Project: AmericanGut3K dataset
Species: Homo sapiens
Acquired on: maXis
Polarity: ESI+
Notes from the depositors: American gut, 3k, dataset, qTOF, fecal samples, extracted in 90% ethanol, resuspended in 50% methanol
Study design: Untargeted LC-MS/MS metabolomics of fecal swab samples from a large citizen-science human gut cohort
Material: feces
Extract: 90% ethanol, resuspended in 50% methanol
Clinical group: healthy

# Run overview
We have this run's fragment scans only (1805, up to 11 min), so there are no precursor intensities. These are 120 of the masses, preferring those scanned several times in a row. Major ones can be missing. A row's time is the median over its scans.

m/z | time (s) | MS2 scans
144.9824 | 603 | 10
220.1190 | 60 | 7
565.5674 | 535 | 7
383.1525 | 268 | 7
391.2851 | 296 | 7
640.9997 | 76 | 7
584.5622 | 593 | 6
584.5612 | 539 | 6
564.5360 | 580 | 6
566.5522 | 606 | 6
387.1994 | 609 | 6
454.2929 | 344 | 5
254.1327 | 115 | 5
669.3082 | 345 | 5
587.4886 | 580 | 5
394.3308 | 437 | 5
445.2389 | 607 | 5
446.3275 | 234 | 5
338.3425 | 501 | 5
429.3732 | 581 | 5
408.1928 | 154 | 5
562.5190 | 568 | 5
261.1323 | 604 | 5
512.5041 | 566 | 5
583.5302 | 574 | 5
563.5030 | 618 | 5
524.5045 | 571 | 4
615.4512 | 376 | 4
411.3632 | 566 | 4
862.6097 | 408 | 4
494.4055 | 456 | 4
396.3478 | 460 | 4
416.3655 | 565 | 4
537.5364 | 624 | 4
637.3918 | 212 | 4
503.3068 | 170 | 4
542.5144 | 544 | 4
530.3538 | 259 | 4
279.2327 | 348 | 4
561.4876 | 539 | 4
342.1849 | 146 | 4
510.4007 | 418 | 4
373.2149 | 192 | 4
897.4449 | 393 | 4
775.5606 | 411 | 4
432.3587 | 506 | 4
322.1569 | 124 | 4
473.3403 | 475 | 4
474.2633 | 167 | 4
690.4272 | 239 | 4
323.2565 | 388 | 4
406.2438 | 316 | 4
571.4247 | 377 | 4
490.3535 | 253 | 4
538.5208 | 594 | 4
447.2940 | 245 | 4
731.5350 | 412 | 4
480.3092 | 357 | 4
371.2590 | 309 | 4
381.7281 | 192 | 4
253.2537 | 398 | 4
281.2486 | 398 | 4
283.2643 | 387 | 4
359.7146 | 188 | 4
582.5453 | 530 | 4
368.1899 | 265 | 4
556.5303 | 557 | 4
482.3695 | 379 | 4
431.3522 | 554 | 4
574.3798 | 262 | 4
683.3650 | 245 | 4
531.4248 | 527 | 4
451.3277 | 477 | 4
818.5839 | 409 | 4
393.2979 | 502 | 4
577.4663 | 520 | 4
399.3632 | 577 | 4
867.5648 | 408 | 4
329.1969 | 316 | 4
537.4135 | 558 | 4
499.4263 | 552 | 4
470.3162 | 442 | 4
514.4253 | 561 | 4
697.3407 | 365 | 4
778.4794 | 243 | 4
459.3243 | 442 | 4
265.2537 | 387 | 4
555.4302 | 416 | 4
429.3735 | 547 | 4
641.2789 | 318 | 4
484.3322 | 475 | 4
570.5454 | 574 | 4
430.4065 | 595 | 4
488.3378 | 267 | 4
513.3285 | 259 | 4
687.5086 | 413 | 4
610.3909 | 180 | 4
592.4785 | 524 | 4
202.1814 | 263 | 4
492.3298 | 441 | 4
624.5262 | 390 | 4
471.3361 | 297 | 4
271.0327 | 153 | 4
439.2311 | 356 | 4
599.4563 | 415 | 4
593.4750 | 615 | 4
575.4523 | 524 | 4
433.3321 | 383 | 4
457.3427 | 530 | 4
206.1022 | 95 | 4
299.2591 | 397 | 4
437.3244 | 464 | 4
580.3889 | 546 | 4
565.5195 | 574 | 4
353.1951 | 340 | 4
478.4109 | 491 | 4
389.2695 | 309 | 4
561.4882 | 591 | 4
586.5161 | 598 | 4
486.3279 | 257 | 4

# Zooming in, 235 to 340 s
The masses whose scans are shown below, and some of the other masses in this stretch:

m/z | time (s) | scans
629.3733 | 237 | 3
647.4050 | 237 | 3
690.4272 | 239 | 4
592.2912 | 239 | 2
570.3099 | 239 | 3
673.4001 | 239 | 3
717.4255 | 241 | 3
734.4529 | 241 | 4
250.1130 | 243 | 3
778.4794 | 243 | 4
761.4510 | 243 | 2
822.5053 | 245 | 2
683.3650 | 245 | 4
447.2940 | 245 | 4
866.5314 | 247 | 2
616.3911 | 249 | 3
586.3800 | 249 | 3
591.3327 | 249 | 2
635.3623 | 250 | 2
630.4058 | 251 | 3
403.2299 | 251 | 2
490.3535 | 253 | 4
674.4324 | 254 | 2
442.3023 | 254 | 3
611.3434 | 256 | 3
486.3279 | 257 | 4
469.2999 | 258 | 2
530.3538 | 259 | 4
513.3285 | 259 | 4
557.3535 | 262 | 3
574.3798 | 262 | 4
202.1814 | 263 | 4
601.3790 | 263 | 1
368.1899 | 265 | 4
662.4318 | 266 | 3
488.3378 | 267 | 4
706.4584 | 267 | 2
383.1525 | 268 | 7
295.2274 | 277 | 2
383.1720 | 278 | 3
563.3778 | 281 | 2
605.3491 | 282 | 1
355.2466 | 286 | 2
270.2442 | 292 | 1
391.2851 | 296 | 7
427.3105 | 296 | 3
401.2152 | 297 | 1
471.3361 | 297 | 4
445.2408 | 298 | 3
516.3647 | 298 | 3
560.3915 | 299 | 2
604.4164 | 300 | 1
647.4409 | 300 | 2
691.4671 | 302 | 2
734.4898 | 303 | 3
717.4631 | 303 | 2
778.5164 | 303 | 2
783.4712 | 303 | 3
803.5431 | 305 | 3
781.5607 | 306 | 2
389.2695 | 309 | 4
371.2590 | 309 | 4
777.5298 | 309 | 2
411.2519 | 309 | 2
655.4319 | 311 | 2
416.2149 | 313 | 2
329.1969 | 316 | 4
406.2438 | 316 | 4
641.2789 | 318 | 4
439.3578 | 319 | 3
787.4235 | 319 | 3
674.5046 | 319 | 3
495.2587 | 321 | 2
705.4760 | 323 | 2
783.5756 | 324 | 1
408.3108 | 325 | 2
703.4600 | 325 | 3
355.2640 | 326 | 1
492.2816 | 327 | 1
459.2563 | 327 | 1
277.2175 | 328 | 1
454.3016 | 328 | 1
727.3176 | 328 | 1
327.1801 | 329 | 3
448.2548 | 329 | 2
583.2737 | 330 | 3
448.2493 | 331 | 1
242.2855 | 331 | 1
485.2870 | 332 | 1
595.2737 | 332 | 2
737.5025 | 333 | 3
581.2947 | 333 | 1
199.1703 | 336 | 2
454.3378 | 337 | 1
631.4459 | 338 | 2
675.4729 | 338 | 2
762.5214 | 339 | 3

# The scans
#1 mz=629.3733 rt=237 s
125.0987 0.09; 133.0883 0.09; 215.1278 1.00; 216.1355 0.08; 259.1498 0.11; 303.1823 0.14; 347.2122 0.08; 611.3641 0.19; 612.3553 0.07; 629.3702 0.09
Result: C29H57O14+; most likely C29H56O14 as [M+H]+. No structure assigned. Confidence 0.95.
Chance of each structure for C29H56O14 [M+H]+:
  0.20 O=C(O)CCCCCCCC(=O)OCCOCCOCCOCCOCCOCCOCCOCCOCCOCCO (in silico)
  0.80 other
Fragment ions:
  215.1278: C11H19O4+
  259.1498: C20H19+
  303.1823: C15H27O6+
  611.3641: C29H55O13+ (loss of H2O)
  629.3702: C29H57O14+ precursor

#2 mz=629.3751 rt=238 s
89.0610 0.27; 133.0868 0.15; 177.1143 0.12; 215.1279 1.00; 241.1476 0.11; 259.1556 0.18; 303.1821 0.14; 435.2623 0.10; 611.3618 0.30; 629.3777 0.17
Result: C29H57O14+; most likely C29H56O14 as [M+H]+. No structure assigned. Confidence 0.94.
Chance of each structure for C29H56O14 [M+H]+:
  0.20 O=C(O)CCCCCCCC(=O)OCCOCCOCCOCCOCCOCCOCCOCCOCCOCCO (in silico)
  0.80 other
Fragment ions:
  89.0610: C4H9O2+
  215.1279: C11H19O4+
  259.1556: C13H23O5+
  303.1821: C15H27O6+
  435.2623: C21H39O9+
  629.3777: C29H57O14+ precursor

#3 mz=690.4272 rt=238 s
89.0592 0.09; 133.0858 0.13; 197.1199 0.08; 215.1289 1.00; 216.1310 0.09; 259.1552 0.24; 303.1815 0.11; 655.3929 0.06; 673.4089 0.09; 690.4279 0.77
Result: C31H64NO15+; most likely C31H60O15 as [M+NH4]+. No structure assigned. Confidence 0.90.
Chance of each structure for C31H60O15 [M+NH4]+:
  0.19 O=C(O)CCCCCCCC(=O)OCCOCCOCCOCCOCCOCCOCCOCCOCCOCCOCCO (in silico)
  0.81 other
Fragment ions:
  89.0592: C4H9O2+
  215.1289: C11H19O4+
  259.1552: C13H23O5+
  303.1815: C15H27O6+
  655.3929: C31H59O14+ (loss of H2O + NH3)
  690.4279: C31H64NO15+ precursor

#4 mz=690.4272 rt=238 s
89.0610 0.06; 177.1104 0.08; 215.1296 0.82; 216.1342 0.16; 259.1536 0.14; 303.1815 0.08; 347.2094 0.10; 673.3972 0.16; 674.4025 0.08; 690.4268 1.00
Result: C31H64NO15+; most likely C31H60O15 as [M+NH4]+. No structure assigned. Confidence 0.93.
Chance of each structure for C31H60O15 [M+NH4]+:
  0.19 O=C(O)CCCCCCCC(=O)OCCOCCOCCOCCOCCOCCOCCOCCOCCOCCOCCO (in silico)
  0.81 other
Fragment ions:
  89.0610: C4H9O2+
  215.1296: C11H19O4+
  303.1815: C15H27O6+
  347.2094: C17H31O7+

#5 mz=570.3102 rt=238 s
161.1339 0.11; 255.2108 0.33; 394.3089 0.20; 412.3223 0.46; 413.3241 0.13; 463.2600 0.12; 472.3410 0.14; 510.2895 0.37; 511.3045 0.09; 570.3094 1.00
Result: C29H48NO8S+; most likely C29H47NO8S as [M+H]+. No structure assigned. Confidence 0.91. Likely class: Steroids and steroid derivatives.
Fragment ions:
  161.1339: C12H17+
  255.2108: C19H27+
  394.3089: C24H42O4+•
  412.3223: C27H42NO2+
  510.2895: C27H44NO6S+ (loss of C2H4O2)
  570.3094: C29H48NO8S+ precursor

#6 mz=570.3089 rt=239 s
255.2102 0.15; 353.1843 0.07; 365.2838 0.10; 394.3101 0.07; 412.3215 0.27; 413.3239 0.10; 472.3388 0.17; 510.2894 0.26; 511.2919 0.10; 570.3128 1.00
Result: C29H48NO8S+; most likely C29H47NO8S as [M+H]+. No structure assigned. Confidence 0.91. Likely class: Steroids and steroid derivatives.
Fragment ions:
  353.1843: C18H27NO6+•
  365.2838: C26H37O+
  412.3215: C27H42NO2+
  510.2894: C27H44NO6S+ (loss of C2H4O2)
  570.3128: C29H48NO8S+ precursor

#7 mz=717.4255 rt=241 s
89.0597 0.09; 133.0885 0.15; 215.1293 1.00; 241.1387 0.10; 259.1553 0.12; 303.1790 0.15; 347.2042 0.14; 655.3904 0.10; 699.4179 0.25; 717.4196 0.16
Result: C33H65O16+; most likely C33H64O16 as [M+H]+. No structure assigned. Confidence 0.93.
Chance of each structure for C33H64O16 [M+H]+:
  0.21 O=C(O)CCCCCCCC(=O)OCCOCCOCCOCCOCCOCCOCCOCCOCCOCCOCCOCCO (in silico)
  0.79 other
Fragment ions:
  89.0597: C4H9O2+
  215.1293: C11H19O4+
  259.1553: C13H23O5+
  347.2042: C24H27O2+
  655.3904: C31H59O14+ (loss of C2H6O2)
  699.4179: C33H63O15+ (loss of H2O)

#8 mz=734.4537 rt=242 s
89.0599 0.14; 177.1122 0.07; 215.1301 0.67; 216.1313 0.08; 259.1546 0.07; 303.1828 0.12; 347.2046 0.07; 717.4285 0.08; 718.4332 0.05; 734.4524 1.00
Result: Elutes with scan 7, and the two masses fit one molecule, C33H64O16, as [M+H]+ there and [M+NH4]+ here. So this ion is probably C33H68NO16+.
Chance of each structure for C33H64O16 [M+NH4]+:
  0.19 O=C(O)CCCCCCCC(=O)OCCOCCOCCOCCOCCOCCOCCOCCOCCOCCOCCOCCO (in silico)
  0.81 other
Fragment ions:
  89.0599: C4H9O2+
  177.1122: C8H17O4+
  215.1301: C11H19O4+
  259.1546: C13H23O5+
  303.1828: C15H27O6+
  347.2046: C24H27O2+
  717.4285: C33H65O16+ (loss of NH3)
  734.4524: C33H68NO16+ precursor

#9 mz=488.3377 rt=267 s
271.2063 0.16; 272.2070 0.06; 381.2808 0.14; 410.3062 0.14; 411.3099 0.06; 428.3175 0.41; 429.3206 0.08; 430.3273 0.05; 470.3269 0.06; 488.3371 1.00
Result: C29H46NO5+; most likely C29H45NO5 as [M+H]+. No structure assigned. Confidence 0.94. Likely class: Steroids and steroid derivatives.
Fragment ions:
  271.2063: C19H27O+
  381.2808: C26H37O2+
  410.3062: C27H40NO2+ (loss of C2H6O3)
  428.3175: C27H42NO3+ (loss of C2H4O2)
  470.3269: C29H44NO4+ (loss of H2O)
  488.3371: C29H46NO5+ precursor

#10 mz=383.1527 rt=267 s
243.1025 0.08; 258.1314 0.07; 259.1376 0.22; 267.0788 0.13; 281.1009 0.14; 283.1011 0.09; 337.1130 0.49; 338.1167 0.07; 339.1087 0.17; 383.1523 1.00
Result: C22H24ClN2O2+; most likely C22H23ClN2O2 as [M+H]+. No structure assigned. Confidence 0.92. Likely class: Benzazepines.
Fragment ions:
  243.1025: C12H18ClNO2+•
  259.1376: C19H17N+•
  283.1011: C17H16ClN2+
  337.1130: C20H18ClN2O+ (loss of C2H6O)
  383.1523: C22H24ClN2O2+ precursor

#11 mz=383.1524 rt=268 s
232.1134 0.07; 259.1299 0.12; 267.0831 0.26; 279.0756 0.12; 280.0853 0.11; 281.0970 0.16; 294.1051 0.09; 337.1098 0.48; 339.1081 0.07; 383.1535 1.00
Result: C22H24ClN2O2+; most likely C22H23ClN2O2 as [M+H]+. No structure assigned. Confidence 1.00. Likely class: Benzazepines.
Chance of each structure for C22H23ClN2O2 [M+H]+:
  0.10 CCOC(=O)N1CC=C(C2c3ccc(Cl)cc3CCc3cccnc32)CC1
  0.90 other
Fragment ions:
  232.1134: C17H14N+
  267.0831: C17H14ClN+•
  281.0970: C18H16ClN+•
  294.1051: C19H17ClN+ (loss of C3H7NO2)
  337.1098: C20H18ClN2O+ (loss of C2H6O)
  383.1535: C22H24ClN2O2+ precursor

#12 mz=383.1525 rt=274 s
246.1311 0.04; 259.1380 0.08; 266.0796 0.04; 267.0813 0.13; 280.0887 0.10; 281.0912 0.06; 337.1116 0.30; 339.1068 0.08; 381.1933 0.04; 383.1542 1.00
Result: C22H24ClN2O2+; most likely C22H23ClN2O2 as [M+H]+. No structure assigned. Confidence 1.00.
Chance of each structure for C22H23ClN2O2 [M+H]+:
  0.13 CCOC(=O)N1CC=C(C2c3ccc(Cl)cc3CCc3cccnc32)CC1
  0.05 CCOC(=O)N1CCC(=C2c3cc(Cl)ccc3CCc3cccnc32)CC1
  0.05 CCOC(=O)N1CCC(=C2c3ncccc3CCc3cccc(Cl)c32)CC1
  0.77 other
Fragment ions:
  259.1380: C19H17N+•
  267.0813: C17H14ClN+•
  280.0887: C18H15ClN+
  337.1116: C20H18ClN2O+ (loss of C2H6O)
  383.1542: C22H24ClN2O2+ precursor

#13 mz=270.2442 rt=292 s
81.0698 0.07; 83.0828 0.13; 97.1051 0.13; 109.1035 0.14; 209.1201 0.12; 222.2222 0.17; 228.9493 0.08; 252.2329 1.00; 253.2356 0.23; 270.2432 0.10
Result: Formula candidates: C16H32NO2+ 0.67. If right, neutral C16H31NO2, [M+H]+. If C16H32NO2+: assigned ions: 252.2329 C16H30NO+, 222.2222 C15H28N+, 81.0698 C6H9+.

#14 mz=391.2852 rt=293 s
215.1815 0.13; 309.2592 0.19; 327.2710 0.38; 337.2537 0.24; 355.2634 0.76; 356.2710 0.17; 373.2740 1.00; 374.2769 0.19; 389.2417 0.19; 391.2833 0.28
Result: C24H38O4, [M+H]+: 12-Ketolithocholic acid or an isomer (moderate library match). CC(CCC(=O)O)C1CCC2C3CCC4CC(O)CCC4(C)C3CC(=O)C12C.
Fragment ions:
  215.1815: C16H23+
  309.2592: C23H33+
  327.2710: C23H35O+ (loss of CH2O2 + H2O)
  337.2537: C24H33O+ (loss of 3 H2O)
  355.2634: C24H35O2+ (loss of 2 H2O)
  356.2710: C24H36O2+•
  373.2740: C24H37O3+ (loss of H2O)
  391.2833: C24H39O4+ precursor

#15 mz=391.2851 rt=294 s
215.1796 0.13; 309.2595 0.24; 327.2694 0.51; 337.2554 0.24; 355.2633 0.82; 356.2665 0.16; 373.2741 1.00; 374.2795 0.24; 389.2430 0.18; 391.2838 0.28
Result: Tentative: 12-Ketolithocholic acid (C24H38O4, [M+H]+), CC(CCC(=O)O)C1CCC2C3CCC4CC(O)CCC4(C)C3CC(=O)C12C, or a close isomer.
Fragment ions:
  215.1796: C16H23+
  309.2595: C23H33+
  327.2694: C23H35O+ (loss of CH2O2 + H2O)
  337.2554: C24H33O+ (loss of 3 H2O)
  355.2633: C24H35O2+ (loss of 2 H2O)
  373.2741: C24H37O3+ (loss of H2O)
  391.2838: C24H39O4+ precursor

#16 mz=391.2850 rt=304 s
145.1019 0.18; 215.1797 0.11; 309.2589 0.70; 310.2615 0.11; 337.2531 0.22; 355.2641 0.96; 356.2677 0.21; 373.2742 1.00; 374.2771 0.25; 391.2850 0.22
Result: Level 2: 12-Ketolithocholic acid | C24H38O4 | [M+H]+ | CC(CCC(=O)O)C1CCC2C3CCC4CC(O)CCC4(C)C3CC(=O)C12C.
Fragment ions:
  145.1019: C11H13+
  215.1797: C16H23+
  309.2589: C23H33+
  337.2531: C24H33O+ (loss of 3 H2O)
  355.2641: C24H35O2+ (loss of 2 H2O)
  373.2742: C24H37O3+ (loss of H2O)
  391.2850: C24H39O4+ precursor

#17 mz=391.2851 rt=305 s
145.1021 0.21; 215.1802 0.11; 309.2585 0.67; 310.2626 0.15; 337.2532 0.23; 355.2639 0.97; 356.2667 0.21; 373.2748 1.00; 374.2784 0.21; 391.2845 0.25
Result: 12-Ketolithocholic acid, C24H38O4, [M+H]+, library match (level 2). SMILES CC(CCC(=O)O)C1CCC2C3CCC4CC(O)CCC4(C)C3CC(=O)C12C.
Fragment ions:
  145.1021: C11H13+
  215.1802: C16H23+
  309.2585: C23H33+
  337.2532: C24H33O+ (loss of 3 H2O)
  355.2639: C24H35O2+ (loss of 2 H2O)
  373.2748: C24H37O3+ (loss of H2O)
  391.2845: C24H39O4+ precursor

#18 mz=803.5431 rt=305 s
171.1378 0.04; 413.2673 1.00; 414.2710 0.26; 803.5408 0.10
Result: The ion is C48H76NaO8+. Confidence 1.00. Likely class: Steroids and steroid derivatives.
Fragment ions:
  171.1378: C10H19O2+
  413.2673: C24H38NaO4+
  803.5408: C48H76NaO8+ precursor

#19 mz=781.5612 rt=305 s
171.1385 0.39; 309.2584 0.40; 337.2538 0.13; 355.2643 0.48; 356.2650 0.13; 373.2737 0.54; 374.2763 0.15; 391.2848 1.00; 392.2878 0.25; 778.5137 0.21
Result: The ion is C48H77O8+. Confidence 1.00. Likely class: Steroids and steroid derivatives.
Fragment ions:
  171.1385: C10H19O2+
  309.2584: C23H33+
  337.2538: C24H33O+
  355.2643: C24H35O2+
  373.2737: C24H37O3+
  391.2848: C24H39O4+

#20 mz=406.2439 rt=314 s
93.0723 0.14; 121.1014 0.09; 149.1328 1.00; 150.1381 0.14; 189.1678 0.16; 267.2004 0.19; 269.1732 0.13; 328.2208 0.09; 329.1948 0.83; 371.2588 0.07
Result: Ion formula probably C19H36NO8+. This scan alone may not settle the call.

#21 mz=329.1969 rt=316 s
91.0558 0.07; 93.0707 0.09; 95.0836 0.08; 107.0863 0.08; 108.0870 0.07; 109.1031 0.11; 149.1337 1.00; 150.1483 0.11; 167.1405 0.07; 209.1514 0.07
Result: C17H29O6+; most likely C17H28O6 as [M+H]+. No structure assigned. Confidence 0.82. Likely class: Carboxylic acids and derivatives. This scan alone may not settle the call.
Fragment ions:
  93.0707: C7H9+
  107.0863: C8H11+
  149.1337: C11H17+

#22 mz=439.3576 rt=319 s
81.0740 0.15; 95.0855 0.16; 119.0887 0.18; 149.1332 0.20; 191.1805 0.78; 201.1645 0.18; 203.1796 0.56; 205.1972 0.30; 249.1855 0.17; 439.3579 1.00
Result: The ion is C30H47O2+. Confidence 1.00.
Fragment ions:
  95.0855: C7H11+
  149.1332: C11H17+
  191.1805: C14H23+
  201.1645: C15H21+
  203.1796: C15H23+
  205.1972: C15H25+
  249.1855: C16H25O2+
  439.3579: C30H47O2+ precursor

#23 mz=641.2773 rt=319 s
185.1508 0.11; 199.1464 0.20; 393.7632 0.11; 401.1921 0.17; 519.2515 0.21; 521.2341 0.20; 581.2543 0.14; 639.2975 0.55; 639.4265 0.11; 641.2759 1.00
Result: Unknown.

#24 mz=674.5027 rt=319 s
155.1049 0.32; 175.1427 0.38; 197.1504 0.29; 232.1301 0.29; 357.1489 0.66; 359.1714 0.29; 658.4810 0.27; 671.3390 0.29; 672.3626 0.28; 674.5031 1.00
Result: No annotation.

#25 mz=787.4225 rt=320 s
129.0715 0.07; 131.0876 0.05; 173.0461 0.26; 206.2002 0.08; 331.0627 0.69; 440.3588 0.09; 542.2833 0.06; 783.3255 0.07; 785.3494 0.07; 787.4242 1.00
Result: The ion is C41H64NaO13+. Confidence 0.94.
Chance of each structure for C41H64O13 [M+Na]+:
  0.32 Momordin Ic, CC1(C)CCC2(C(=O)O)CCC3(C)C(=CCC4C5(C)CCC(OC6OC(C(=O)O)C(O)C(OC7OCC(O)C(O)C7O)C6O)C(C)(C)C5CCC43C)C2C1
  0.06 Narcissiflorine, CC1(C)CCC2(C(=O)O)CCC3(C)C(=CCC4C5(C)CCC(OC6OC(C(=O)O)C(OC7OC(CO)C(O)C7O)C(O)C6O)C(C)(C)C5CCC43C)C2C1
  0.04 CC1(C)CCC2(C(=O)O)CCC3(C)C(=CCC4C5(C)CCC(OC6OC(C(=O)O)C(O)C(O)C6OC6OCC(O)C(O)C6O)C(C)(C)C5CCC43C)C2C1
  0.03 Scoparianoside C, CC1(C)CCC2(C(=O)O)CCC3(C)C(=C2C1)CCC1C2(C)CCC(OC4OC(C(=O)O)C(O)C(OC5OCC(O)C(O)C5O)C4O)C(C)(C)C2CCC13C
  0.55 other
Fragment ions:
  129.0715: C10H9+
  173.0461: C7H9O5+
  331.0627: C20H11O5+
  787.4242: C41H64NaO13+ precursor

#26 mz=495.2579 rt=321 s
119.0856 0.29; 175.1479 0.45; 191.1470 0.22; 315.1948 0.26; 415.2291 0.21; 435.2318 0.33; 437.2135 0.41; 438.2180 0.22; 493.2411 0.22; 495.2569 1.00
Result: Ion formula probably C24H40NaO9+. This scan alone may not settle the call.

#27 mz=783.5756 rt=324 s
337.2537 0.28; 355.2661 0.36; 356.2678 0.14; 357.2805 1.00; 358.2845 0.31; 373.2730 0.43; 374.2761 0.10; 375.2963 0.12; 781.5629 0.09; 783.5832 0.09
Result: Ion formula probably C48H79O8+. This scan alone may not settle the call. Confidence 0.73.
Chance of each structure for C48H78O8 [M+H]+:
  0.21 CC(CCC(=O)O)C1CCC2C3C(O)CC4CC(OC(=O)CCC(C)C5CCC6C7C(O)CC8CC(O)CCC8(C)C7CC(O)C56C)CCC4(C)C3CCC12C
  0.06 CC(CCC(=O)OC1CCC2(C)C(C1)CC(O)C1C2CC(O)C2(C)C(C(C)CCC(=O)O)CCC12)C1CCC2C3CCC4CC(O)CCC4(C)C3CC(O)C12C
  0.06 CC(CCC(=O)OC1CCC2(C)C(C1)CC(O)C1C2CC(O)C2(C)C(C(C)CCC(=O)O)CCC12)C1CCC2C3C(O)CC4CC(O)CCC4(C)C3CCC12C
  0.67 other
Fragment ions:
  337.2537: C24H33O+
  355.2661: C24H35O2+
  357.2805: C24H37O2+
  783.5832: C48H79O8+ precursor

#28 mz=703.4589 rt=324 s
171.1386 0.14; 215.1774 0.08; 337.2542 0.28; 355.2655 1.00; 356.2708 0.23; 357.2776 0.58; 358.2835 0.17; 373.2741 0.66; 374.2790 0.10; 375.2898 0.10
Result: Unknown.

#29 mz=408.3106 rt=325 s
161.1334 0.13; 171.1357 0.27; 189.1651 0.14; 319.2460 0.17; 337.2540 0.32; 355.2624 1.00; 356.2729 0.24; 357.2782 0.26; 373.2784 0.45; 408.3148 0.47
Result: The ion is C24H42NO4+. This scan alone may not settle the call.

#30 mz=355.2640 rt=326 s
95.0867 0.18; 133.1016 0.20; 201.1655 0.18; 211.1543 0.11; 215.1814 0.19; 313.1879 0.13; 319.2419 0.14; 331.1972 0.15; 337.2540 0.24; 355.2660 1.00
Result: The ion is C24H35O2+.

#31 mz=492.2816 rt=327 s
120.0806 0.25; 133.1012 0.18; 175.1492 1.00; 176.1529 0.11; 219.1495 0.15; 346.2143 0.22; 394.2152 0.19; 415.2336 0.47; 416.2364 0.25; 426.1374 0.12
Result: The ion is C23H42NO10+. This scan alone may not settle the call. Confidence 0.92.
Fragment ions:
  175.1492: C13H19+
  346.2143: C21H30O4+•
  415.2336: C21H35O8+ (loss of C2H7NO2)

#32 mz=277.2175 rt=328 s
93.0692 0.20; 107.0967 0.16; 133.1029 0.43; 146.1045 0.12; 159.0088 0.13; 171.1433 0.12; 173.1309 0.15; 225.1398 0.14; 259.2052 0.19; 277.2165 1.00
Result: Ion formula probably C18H29O2+.

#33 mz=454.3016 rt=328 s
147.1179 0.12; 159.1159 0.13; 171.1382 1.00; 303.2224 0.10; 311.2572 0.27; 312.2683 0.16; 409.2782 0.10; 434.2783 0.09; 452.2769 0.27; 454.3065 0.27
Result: C21H44NO9+; most likely C21H40O9 as [M+NH4]+. No structure assigned. This scan alone may not settle the call. Confidence 0.86.
Chance of each structure for C21H40O9 [M+NH4]+:
  0.21 CCCCCCCC(=O)OCCOCCOCCOCCOCCOCC(=O)OC
  0.20 CCCCCCCC(=O)OCCOCCOCCOCCOCCOCCC(=O)O
  0.59 other
Fragment ions:
  147.1179: C11H15+
  171.1382: C10H19O2+
  454.3065: C21H44NO9+ precursor

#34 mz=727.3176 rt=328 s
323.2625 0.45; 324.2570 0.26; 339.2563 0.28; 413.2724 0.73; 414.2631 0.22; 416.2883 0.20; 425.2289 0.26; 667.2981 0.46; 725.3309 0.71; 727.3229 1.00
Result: Losses from the precursor: C2H4O2 to 667.2981.

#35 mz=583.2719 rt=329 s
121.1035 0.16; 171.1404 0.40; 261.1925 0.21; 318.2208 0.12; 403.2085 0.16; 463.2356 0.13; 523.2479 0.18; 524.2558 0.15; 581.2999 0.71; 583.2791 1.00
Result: Ion formula probably C27H44NaO12+. This scan alone may not settle the call.

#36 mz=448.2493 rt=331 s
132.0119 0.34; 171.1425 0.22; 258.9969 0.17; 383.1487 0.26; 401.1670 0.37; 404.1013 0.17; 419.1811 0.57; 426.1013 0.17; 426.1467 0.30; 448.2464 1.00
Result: Not annotated.

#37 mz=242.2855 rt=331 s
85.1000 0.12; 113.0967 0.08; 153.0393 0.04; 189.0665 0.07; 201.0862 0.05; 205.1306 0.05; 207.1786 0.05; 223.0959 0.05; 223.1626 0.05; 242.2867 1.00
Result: The ion is C16H36N+. This scan alone may not settle the call.

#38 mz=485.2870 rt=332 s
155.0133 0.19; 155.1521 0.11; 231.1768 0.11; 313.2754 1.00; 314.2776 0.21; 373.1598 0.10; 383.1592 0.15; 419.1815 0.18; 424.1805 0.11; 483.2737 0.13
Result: Probably LPG 16:0, C22H45O9P, as [M+H]+. Confidence 0.75.
Fragment ions:
  231.1768: C16H23O+
  313.2754: C19H37O3+

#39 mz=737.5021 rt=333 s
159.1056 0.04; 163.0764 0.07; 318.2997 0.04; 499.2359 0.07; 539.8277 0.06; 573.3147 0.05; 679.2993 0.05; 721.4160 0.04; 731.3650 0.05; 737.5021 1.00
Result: The ion is C36H74NaO13+. Another ion of the same compound would help confirm this.

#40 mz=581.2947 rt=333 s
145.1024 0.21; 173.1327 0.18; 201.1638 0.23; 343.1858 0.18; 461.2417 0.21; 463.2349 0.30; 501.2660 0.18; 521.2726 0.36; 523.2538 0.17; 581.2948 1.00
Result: Ion formula probably C28H46NaO11+. This scan alone may not settle the call.

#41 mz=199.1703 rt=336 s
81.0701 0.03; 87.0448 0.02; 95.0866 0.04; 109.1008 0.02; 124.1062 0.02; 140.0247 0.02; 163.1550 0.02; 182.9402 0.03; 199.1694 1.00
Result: C12H23O2+; most likely C12H22O2 as [M+H]+. No structure assigned. This scan alone may not settle the call. Confidence 0.79.
Chance of each structure for C12H22O2 [M+H]+:
  0.16 3-Oxododecanal, CCCCCCCCCC(=O)CC=O
  0.03 Vinyl decanoate, C=COC(=O)CCCCCCCCC
  0.81 other
Fragment ions:
  81.0701: C6H9+
  87.0448: C4H7O2+
  95.0866: C7H11+
  109.1008: C8H13+ (loss of C4H10O2)
  199.1694: C12H23O2+ precursor

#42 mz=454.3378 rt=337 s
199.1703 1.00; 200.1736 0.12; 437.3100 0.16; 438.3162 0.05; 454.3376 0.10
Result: [M+NH4]+ of C22H44O8, probably CCCCCCCCCC(=O)OCCOCCOCCOCCOCCOCCO. Confidence 0.77. Likely class: Fatty Acyls.
Chance of each structure for C22H44O8 [M+NH4]+:
  0.77 CCCCCCCCCC(=O)OCCOCCOCCOCCOCCOCCO
  0.23 other
Fragment ions:
  199.1703: C12H23O2+
  454.3376: C22H48NO8+ precursor

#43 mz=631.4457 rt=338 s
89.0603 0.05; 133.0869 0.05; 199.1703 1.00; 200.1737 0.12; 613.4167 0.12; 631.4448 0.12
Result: Formula candidates: C40H59N2O4+ 0.53.

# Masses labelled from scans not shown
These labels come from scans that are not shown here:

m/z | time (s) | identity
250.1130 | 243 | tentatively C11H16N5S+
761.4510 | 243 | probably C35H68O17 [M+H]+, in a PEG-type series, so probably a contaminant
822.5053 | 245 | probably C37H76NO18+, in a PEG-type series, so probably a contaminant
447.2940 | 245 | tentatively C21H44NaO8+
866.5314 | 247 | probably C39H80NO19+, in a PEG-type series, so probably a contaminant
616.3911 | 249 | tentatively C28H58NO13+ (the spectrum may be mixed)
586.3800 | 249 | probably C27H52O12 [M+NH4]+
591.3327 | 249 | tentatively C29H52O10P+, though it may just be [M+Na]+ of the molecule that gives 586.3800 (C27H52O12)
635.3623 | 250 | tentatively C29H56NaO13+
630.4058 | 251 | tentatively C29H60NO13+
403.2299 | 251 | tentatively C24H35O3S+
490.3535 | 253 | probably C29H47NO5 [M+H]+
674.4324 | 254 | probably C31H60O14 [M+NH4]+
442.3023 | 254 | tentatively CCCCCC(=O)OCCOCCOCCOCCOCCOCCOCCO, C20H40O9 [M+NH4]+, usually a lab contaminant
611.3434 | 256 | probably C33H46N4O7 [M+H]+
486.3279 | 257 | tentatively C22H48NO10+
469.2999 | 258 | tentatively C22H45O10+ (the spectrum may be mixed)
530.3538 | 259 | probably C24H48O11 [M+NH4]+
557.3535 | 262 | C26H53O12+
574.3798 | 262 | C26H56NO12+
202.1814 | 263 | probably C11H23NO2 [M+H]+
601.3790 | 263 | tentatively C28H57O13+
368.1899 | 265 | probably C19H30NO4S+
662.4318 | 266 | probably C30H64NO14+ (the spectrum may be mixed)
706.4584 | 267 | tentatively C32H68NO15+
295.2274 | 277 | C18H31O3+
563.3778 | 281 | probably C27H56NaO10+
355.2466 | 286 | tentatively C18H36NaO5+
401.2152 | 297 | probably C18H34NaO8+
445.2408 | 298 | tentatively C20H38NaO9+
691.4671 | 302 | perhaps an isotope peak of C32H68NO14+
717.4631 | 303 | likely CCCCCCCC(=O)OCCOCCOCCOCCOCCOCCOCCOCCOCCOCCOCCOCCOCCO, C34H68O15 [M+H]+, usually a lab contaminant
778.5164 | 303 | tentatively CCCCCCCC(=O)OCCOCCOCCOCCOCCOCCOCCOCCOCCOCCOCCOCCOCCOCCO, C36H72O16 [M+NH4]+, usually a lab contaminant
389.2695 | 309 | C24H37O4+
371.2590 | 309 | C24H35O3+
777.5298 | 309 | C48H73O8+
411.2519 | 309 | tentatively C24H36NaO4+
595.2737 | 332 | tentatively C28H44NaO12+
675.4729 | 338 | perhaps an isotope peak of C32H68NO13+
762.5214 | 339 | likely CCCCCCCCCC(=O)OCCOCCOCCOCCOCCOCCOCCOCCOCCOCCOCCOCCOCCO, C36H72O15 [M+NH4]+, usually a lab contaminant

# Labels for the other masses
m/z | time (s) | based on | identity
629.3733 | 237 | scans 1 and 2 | probably C29H56O14 [M+H]+, in a PEG-type series, so probably a contaminant
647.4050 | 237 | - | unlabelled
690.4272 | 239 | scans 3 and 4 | probably C31H60O15 [M+NH4]+, in a PEG-type series, so probably a contaminant
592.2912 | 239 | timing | probably [M+Na]+ of the molecule that gives 570.3099 (C29H47NO8S)
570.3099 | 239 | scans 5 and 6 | probably C29H47NO8S [M+H]+
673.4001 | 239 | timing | probably [M+H]+ of the molecule that gives 690.4272 (C31H60O15), in a PEG-type series, so probably a contaminant
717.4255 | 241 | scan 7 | probably C33H64O16 [M+H]+, in a PEG-type series, so probably a contaminant
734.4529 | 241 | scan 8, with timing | probably [M+NH4]+ of the molecule that gives 717.4255 (C33H64O16), in a PEG-type series, so probably a contaminant
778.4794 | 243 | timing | probably [M+NH4]+ of the molecule that gives 761.4510 (C35H68O17), in a PEG-type series, so probably a contaminant
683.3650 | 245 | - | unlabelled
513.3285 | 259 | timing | probably [M+H]+ of the molecule that gives 530.3538 (C24H48O11)
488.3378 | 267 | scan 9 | probably C29H45NO5 [M+H]+
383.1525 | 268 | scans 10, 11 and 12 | probably C22H23ClN2O2 [M+H]+
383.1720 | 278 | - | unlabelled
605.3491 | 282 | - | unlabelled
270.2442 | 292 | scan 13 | unlabelled
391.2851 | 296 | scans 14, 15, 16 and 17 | putatively 12-Ketolithocholic acid, C24H38O4 [M+H]+
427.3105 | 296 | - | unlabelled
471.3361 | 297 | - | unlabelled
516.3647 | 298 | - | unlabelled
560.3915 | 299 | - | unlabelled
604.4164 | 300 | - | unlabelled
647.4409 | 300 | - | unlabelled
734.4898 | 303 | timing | probably [M+NH4]+ of the molecule that gives 717.4631 (C34H68O15), usually a lab contaminant
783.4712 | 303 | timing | probably [M+Na]+ of the molecule that gives 778.5164 (C36H72O16), usually a lab contaminant
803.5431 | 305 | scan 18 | C48H76NaO8+
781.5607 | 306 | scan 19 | C48H77O8+
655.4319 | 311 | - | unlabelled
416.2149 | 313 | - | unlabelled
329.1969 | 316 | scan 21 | probably C17H28O6 [M+H]+
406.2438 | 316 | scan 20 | tentatively C19H36NO8+
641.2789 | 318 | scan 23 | unlabelled
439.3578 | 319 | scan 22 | C30H47O2+
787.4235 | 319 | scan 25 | C41H64NaO13+
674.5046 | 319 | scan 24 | unlabelled
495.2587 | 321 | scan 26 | tentatively C24H40NaO9+
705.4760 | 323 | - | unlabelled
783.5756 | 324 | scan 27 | tentatively C48H79O8+
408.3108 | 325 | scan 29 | probably C24H42NO4+
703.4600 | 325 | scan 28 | unlabelled
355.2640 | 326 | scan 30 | probably C24H35O2+
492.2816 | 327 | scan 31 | probably C23H42NO10+
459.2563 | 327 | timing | probably [M+Na]+ of the molecule that gives 454.3016 (C21H40O9)
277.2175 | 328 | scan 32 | tentatively C18H29O2+
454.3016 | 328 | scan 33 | probably C21H40O9 [M+NH4]+
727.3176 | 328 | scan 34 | unlabelled
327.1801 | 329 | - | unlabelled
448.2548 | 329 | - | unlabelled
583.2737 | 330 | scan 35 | tentatively C27H44NaO12+
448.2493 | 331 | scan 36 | unlabelled
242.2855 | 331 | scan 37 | probably C16H36N+
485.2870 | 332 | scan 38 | likely LPG 16:0, C22H45O9P [M+H]+
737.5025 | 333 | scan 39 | probably C36H74NaO13+
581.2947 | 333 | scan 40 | tentatively C28H46NaO11+
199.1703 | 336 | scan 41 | probably C12H22O2 [M+H]+
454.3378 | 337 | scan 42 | likely CCCCCCCCCC(=O)OCCOCCOCCOCCOCCOCCO, C22H44O8 [M+NH4]+, usually a lab contaminant
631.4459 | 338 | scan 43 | unlabelled

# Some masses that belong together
- At 239 s, 2 masses probably come from one molecule, C31H60O15, in a PEG-type series, so probably a contaminant: 690.4272 [M+NH4]+ and 673.4001 [M+H]+.
- At 239 s, 2 masses probably come from one molecule, C29H47NO8S: 570.3099 [M+H]+ and 592.2912 [M+Na]+.
- At 241 s, 2 masses probably come from one molecule, C33H64O16, in a PEG-type series, so probably a contaminant: 717.4255 [M+H]+ and 734.4529 [M+NH4]+.
- At 243 s, 2 masses probably come from one molecule, C35H68O17, in a PEG-type series, so probably a contaminant: 761.4510 [M+H]+ and 778.4794 [M+NH4]+.
- At 259 s, 2 masses probably come from one molecule, C24H48O11: 530.3538 [M+NH4]+ and 513.3285 [M+H]+.
- At 303 s, 2 masses probably come from one molecule, likely CCCCCCCC(=O)OCCOCCOCCOCCOCCOCCOCCOCCOCCOCCOCCOCCOCCO (C34H68O15), usually a lab contaminant: 717.4631 [M+H]+ and 734.4898 [M+NH4]+.
- At 303 s, 2 masses probably come from one molecule, tentatively CCCCCCCC(=O)OCCOCCOCCOCCOCCOCCOCCOCCOCCOCCOCCOCCOCCOCCO (C36H72O16), usually a lab contaminant: 778.5164 [M+NH4]+ and 783.4712 [M+Na]+.
- At 328 s, 2 masses probably come from one molecule, C21H40O9: 454.3016 [M+NH4]+ and 459.2563 [M+Na]+.